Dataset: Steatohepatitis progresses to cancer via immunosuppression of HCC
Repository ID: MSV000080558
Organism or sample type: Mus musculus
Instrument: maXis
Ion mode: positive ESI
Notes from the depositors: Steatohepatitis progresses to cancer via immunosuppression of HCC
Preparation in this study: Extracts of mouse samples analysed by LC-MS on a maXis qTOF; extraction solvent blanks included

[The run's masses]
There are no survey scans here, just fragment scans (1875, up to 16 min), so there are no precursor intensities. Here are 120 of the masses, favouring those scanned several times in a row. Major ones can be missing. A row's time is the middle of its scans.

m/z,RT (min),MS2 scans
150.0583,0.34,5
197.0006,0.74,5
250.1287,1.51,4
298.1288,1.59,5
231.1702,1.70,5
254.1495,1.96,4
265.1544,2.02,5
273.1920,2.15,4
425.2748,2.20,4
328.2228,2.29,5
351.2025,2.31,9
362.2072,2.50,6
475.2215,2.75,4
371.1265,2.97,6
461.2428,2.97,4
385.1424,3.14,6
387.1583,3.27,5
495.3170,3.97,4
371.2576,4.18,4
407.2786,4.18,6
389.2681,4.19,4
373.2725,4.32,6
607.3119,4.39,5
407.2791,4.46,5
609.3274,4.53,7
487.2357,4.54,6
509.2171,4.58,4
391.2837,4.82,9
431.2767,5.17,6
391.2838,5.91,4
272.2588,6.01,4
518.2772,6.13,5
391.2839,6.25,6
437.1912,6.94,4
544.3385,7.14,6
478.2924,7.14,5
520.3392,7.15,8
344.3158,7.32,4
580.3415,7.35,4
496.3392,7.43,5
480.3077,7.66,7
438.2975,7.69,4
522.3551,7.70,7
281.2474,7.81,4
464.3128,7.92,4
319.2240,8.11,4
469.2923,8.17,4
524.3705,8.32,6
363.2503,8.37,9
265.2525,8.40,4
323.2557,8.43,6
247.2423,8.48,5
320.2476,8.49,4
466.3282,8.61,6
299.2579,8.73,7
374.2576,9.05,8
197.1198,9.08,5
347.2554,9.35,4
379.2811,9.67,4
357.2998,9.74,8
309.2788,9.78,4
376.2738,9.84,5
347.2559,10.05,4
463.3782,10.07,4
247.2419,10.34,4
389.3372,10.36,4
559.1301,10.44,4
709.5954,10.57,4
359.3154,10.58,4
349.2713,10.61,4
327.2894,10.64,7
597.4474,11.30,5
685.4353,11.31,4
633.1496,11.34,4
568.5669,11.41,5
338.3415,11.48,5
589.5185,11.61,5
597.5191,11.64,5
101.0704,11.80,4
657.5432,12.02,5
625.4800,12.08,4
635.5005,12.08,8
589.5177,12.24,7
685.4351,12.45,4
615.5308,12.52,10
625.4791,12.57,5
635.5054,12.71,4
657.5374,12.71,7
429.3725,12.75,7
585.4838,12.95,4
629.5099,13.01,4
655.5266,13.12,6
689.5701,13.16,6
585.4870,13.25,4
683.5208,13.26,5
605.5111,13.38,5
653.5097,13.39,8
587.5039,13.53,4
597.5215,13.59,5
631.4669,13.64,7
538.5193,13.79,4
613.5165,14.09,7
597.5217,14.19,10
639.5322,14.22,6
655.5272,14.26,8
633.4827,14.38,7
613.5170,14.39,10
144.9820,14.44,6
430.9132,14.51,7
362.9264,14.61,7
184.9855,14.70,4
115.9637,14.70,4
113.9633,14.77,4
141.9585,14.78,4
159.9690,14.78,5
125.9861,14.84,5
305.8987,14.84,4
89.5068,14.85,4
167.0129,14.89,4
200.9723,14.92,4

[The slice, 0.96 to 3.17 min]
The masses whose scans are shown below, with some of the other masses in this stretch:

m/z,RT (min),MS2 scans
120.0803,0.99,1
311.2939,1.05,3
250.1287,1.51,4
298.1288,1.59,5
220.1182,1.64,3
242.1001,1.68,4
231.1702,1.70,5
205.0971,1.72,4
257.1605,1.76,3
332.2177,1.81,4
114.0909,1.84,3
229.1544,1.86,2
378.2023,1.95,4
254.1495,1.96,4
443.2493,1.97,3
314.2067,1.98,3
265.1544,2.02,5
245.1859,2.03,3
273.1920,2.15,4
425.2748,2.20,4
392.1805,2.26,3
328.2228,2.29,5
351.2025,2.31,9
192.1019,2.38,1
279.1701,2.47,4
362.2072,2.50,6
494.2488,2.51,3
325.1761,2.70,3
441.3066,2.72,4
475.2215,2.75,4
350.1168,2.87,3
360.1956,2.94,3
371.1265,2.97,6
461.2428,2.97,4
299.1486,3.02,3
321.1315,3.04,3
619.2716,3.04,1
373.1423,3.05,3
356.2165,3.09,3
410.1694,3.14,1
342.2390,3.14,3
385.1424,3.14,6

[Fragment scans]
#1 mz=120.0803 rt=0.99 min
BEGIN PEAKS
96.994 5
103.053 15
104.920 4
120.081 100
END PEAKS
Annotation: The ion is C8H10N+. (p = 0.92).
Peak formulas, by exact mass:
- 120.081: C8H10N+ precursor
- 103.053: C8H7+ loss of NH3

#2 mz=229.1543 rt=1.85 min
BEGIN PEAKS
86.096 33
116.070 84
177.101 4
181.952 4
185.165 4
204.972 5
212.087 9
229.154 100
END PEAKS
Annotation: Ion C11H21N2O3+, likely [M+H]+ of C11H20N2O3; structure open. (p = 0.94). Class: Carboxylic acids and derivatives.
Peak formulas, by exact mass:
- 229.154: C11H21N2O3+ precursor
- 185.165: C10H21N2O+ loss of CO2
- 177.101: C10H13N2O+
- 116.070: C5H10NO2+
- 86.096: C5H12N+
Possible structures for C11H20N2O3 [M+H]+ (probability):
- H-Ile-Pro-OH, CCC(C)C(N)C(=O)N1CCCC1C(=O)O, p=19%
- Leucylproline, CC(C)CC(N)C(=O)N1CCCC1C(=O)O, p=14%
- something else, p=67%

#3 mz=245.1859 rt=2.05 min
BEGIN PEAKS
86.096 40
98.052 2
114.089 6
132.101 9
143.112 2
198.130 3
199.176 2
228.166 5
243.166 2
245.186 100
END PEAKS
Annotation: Ion C12H25N2O3+, likely [M+H]+ of C12H24N2O3; structure open. (p = 0.95). Class: Carboxylic acids and derivatives.
Peak formulas, by exact mass:
- 245.186: C12H25N2O3+ precursor
- 132.101: C6H14NO2+
- 86.096: C5H12N+
Possible structures for C12H24N2O3 [M+H]+ (probability):
- Leucylleucine, CC(C)CC(N)C(=O)NC(CC(C)C)C(=O)O, p=24%
- H-Leu-Ile-OH, CCC(C)C(NC(=O)C(N)CC(C)C)C(=O)O, p=8%
- H-Ile-Leu-OH, CCC(C)C(N)C(=O)NC(CC(C)C)C(=O)O, p=3%
- something else, p=65%

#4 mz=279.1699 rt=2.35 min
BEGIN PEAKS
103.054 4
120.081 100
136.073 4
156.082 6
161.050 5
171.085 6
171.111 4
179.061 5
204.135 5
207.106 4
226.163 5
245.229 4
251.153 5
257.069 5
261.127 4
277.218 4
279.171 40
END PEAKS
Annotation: Ion C15H23N2O3+, likely [M+H]+ of C15H22N2O3; structure open. (p = 0.93). Class: Carboxylic acids and derivatives.
Peak formulas, by exact mass:
- 279.171: C15H23N2O3+ precursor
- 171.111: C8H15N2O2+
- 120.081: C8H10N+
- 103.054: C8H7+

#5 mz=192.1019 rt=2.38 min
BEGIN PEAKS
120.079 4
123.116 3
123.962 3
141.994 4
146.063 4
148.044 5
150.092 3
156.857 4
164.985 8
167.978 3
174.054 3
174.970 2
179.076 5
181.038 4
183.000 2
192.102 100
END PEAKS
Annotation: Tentative composition C11H14NO2+. This scan alone may not settle the call.

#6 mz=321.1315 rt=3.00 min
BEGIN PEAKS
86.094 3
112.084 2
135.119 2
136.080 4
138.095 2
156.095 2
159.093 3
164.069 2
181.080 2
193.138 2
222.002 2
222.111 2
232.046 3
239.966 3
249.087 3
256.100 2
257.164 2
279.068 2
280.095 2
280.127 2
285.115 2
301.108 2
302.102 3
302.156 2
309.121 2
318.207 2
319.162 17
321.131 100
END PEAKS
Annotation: The ion is C15H22NaO6+. This ion alone may not settle the call.

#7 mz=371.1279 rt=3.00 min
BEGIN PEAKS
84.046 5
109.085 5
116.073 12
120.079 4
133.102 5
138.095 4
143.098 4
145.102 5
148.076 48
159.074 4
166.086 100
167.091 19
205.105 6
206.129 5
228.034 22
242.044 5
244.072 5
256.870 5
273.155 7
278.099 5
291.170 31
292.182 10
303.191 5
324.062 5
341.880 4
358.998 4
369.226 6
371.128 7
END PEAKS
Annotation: Neutral losses: SO3 to 291.170. Candidate ion formulas, none certain: C16H23N2O6S+ 0.09. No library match.

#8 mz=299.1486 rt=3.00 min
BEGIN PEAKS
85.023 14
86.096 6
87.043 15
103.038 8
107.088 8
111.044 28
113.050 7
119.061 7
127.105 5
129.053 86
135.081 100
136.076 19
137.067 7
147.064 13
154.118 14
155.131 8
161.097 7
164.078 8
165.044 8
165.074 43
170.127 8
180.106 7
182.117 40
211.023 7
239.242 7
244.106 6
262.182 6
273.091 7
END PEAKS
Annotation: Ion C15H23O6+, likely [M+H]+ of C15H22O6; structure open. This scan alone may not settle the call. (p = 0.91).
Peak formulas, by exact mass:
- 165.074: C6H13O5+
- 161.097: C11H13O+
- 147.064: C6H11O4+
- 135.081: C9H11O+
- 129.053: C6H9O3+
- 111.044: C6H7O2+
- 103.038: C4H7O3+
- 87.043: C4H7O2+
Possible structures for C15H22O6 [M+H]+ (probability):
- Cc1ccc(C2OCC(O)C(C(O)C(O)CO)O2)cc1C, p=16%
- Cc1ccc(C2OC(CO)C(O)C(C(O)CO)O2)cc1C, p=8%
- Cc1ccc(C2OCC(O)C(C(O)C(O)CO)O2)c(C)c1, p=5%
- something else, p=71%

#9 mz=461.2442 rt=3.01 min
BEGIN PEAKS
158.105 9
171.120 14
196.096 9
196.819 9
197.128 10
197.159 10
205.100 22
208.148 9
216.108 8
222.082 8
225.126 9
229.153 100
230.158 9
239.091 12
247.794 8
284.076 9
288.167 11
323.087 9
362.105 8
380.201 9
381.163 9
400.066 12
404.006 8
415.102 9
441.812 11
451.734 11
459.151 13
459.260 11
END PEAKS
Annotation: Ion C20H37N4O6S+, likely [M+H]+ of C20H36N4O6S; structure open. (p = 0.92). Class: Carboxylic acids and derivatives. This scan alone may not settle the call.
Peak formulas, by exact mass:
- 381.163: C17H25N4O4S+
- 380.201: C19H30N3O3S+
- 229.153: C11H21N2O3+
- 208.148: C8H22N3OS+
- 197.128: C10H17N2O2+
- 196.096: C10H14NO3+
- 171.120: C10H19S+
Possible structures for C20H36N4O6S [M+H]+ (probability):
- CCC(C)C(NC(=O)C1CCCN1C(=O)C(CCSC)NC(=O)C(N)C(C)O)C(=O)O (in silico), p=11%
- CSCCC(NC(=O)C(N)C(C)O)C(=O)N1CCCC1C(=O)NC(CC(C)C)C(=O)O (in silico), p=5%
- something else, p=84%

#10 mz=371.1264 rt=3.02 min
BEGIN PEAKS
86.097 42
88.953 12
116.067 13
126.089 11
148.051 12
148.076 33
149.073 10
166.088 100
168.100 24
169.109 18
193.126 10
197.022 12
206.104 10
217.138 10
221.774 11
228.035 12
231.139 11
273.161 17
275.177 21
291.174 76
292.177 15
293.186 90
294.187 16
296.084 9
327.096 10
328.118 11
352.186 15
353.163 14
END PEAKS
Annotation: Neutral losses: HNCO to 328.118. Fragments with one fitting formula: 86.097 C5H12N+. Formula: undetermined. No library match.

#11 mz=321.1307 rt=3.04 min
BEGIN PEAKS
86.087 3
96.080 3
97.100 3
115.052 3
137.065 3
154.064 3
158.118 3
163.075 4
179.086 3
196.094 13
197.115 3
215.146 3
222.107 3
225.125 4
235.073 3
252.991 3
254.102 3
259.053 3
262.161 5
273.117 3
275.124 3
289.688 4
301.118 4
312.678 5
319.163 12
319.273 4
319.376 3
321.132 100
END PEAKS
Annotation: Appears at about the same time as scan 8, and together they fit one molecule, C15H22O6, as [M+H]+ there and [M+Na]+ here. That would make the ion C15H22NaO6+.

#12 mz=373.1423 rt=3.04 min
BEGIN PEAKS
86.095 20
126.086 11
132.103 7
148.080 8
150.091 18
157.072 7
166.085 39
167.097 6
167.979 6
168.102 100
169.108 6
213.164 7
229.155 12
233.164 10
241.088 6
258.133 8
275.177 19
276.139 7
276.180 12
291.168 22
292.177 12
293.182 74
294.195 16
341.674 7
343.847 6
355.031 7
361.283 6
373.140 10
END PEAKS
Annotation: Fragments with one fitting formula: 132.103 C6H14NO2+, 86.095 C5H12N+. Formula: undetermined. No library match.

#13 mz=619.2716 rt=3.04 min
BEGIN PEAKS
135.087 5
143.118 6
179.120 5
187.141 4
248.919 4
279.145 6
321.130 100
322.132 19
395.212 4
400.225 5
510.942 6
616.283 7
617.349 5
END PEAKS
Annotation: Elutes with scan 8, and the two masses fit one molecule, C15H22O6, as [M+H]+ there and [2M+Na]+ here. So this ion is probably C30H44NaO12+.
Peak formulas, by exact mass:
- 279.145: C12H23O7+

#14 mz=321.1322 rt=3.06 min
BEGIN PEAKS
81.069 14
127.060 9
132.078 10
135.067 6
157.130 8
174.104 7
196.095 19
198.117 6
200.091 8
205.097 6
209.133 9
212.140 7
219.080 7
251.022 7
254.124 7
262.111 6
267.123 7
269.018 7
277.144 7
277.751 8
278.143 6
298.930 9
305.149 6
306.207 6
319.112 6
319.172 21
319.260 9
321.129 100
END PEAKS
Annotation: Comes out with scan 8, and the two masses fit one molecule, C15H22O6, as [M+H]+ there and [M+Na]+ here. So this ion is probably C15H22NaO6+.

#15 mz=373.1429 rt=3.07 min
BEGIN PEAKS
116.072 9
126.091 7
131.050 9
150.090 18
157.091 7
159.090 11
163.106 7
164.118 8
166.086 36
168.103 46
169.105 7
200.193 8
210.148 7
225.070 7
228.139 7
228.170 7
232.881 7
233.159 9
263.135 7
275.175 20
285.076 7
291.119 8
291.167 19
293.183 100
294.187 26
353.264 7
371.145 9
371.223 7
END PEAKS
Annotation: Neutral losses: SO3 to 293.183. Fragments with one fitting formula: 163.106 C6H15N2O3+, 116.072 C5H10NO2+. Candidate ion formulas, none certain: C16H25N2O6S+ 0.09. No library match.

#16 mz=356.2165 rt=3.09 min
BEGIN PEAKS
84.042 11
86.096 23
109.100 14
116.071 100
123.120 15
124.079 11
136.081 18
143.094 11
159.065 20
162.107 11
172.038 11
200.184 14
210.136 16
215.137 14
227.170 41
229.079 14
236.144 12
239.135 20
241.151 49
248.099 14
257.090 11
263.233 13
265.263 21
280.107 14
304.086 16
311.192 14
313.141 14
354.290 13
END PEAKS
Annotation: Tentative composition C17H30N3O5+. This scan alone may not settle the call.

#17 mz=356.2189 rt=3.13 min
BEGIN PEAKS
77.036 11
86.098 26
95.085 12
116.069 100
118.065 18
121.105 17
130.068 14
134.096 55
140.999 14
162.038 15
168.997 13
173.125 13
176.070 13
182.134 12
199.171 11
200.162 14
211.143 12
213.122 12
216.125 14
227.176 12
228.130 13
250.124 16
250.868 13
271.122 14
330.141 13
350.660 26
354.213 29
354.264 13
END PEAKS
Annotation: Tentative composition C17H30N3O5+. This scan alone may not settle the call. (p = 0.81).
Peak formulas, by exact mass:
- 227.176: C12H23N2O2+
- 213.122: C10H17N2O3+
- 211.143: C11H19N2O2+
- 200.162: C11H22NO2+
- 199.171: C12H23O2+
- 176.070: C10H10NO2+
- 162.038: C5H8NO5+
- 134.096: C9H12N+
- 118.065: C8H8N+
- 116.069: C5H10NO2+
- 95.085: C7H11+
- 86.098: C5H12N+

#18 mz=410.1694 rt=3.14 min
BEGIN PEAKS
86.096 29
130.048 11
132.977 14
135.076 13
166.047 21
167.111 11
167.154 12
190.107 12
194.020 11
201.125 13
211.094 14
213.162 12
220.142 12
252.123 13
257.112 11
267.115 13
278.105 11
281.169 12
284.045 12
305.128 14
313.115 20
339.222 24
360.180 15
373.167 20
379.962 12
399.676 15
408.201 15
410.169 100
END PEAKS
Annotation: Ion C20H25N3NaO5+, likely [M+Na]+ of C20H25N3O5; structure open. (p = 0.90). Class: Carboxylic acids and derivatives. This ion alone may not settle the call.
Peak formulas, by exact mass:
- 410.169: C20H25N3NaO5+ precursor
- 190.107: C8H16NO4+
- 167.154: C10H19N2+
- 86.096: C5H12N+

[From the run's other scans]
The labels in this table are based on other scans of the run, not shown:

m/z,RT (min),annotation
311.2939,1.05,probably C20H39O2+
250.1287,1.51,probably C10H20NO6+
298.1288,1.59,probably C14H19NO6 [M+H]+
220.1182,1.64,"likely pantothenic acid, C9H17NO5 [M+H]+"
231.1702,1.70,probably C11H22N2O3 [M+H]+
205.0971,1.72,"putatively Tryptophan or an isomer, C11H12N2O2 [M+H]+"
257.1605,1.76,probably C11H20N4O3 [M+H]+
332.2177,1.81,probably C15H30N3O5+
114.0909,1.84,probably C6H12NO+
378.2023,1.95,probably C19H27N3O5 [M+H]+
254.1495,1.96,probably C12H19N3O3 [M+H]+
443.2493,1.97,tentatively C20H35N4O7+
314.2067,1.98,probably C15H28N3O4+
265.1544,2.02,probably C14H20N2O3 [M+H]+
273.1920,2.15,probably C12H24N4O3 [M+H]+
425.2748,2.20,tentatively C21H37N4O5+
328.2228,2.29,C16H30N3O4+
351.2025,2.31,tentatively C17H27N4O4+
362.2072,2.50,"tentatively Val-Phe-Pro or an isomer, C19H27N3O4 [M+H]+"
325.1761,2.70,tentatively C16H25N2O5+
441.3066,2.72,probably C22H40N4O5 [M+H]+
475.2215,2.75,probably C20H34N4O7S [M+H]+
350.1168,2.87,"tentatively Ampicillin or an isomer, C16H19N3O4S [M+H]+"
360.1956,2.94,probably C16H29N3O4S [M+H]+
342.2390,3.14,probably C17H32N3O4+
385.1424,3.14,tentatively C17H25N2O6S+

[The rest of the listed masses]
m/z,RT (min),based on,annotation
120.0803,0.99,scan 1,C8H10N+
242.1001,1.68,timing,probably [M+Na]+ of the molecule that gives 220.1182 (likely pantothenic acid)
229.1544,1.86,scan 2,probably C11H20N2O3 [M+H]+
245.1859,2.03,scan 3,probably C12H24N2O3 [M+H]+
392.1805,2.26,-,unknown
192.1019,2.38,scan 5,tentatively C11H14NO2+
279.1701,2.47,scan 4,probably C15H22N2O3 [M+H]+
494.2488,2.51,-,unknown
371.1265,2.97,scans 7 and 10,unknown
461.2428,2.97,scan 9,probably C20H36N4O6S [M+H]+
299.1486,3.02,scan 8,probably C15H22O6 [M+H]+
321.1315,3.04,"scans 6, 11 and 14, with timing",probably [M+Na]+ of the molecule that gives 299.1486 (C15H22O6)
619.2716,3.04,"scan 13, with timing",probably [2M+Na]+ of the molecule that gives 299.1486 (C15H22O6)
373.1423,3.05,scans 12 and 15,unknown
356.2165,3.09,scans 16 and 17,tentatively C17H30N3O5+
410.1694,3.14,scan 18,probably C20H25N3O5 [M+Na]+

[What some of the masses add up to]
- At 1.64 min, 2 masses probably come from one molecule, likely pantothenic acid (C9H17NO5): 220.1182 [M+H]+ and 242.1001 [M+Na]+.
- At 3.02 min, 3 masses probably come from one molecule, C15H22O6: 299.1486 [M+H]+, 321.1315 [M+Na]+ and 619.2716 [2M+Na]+.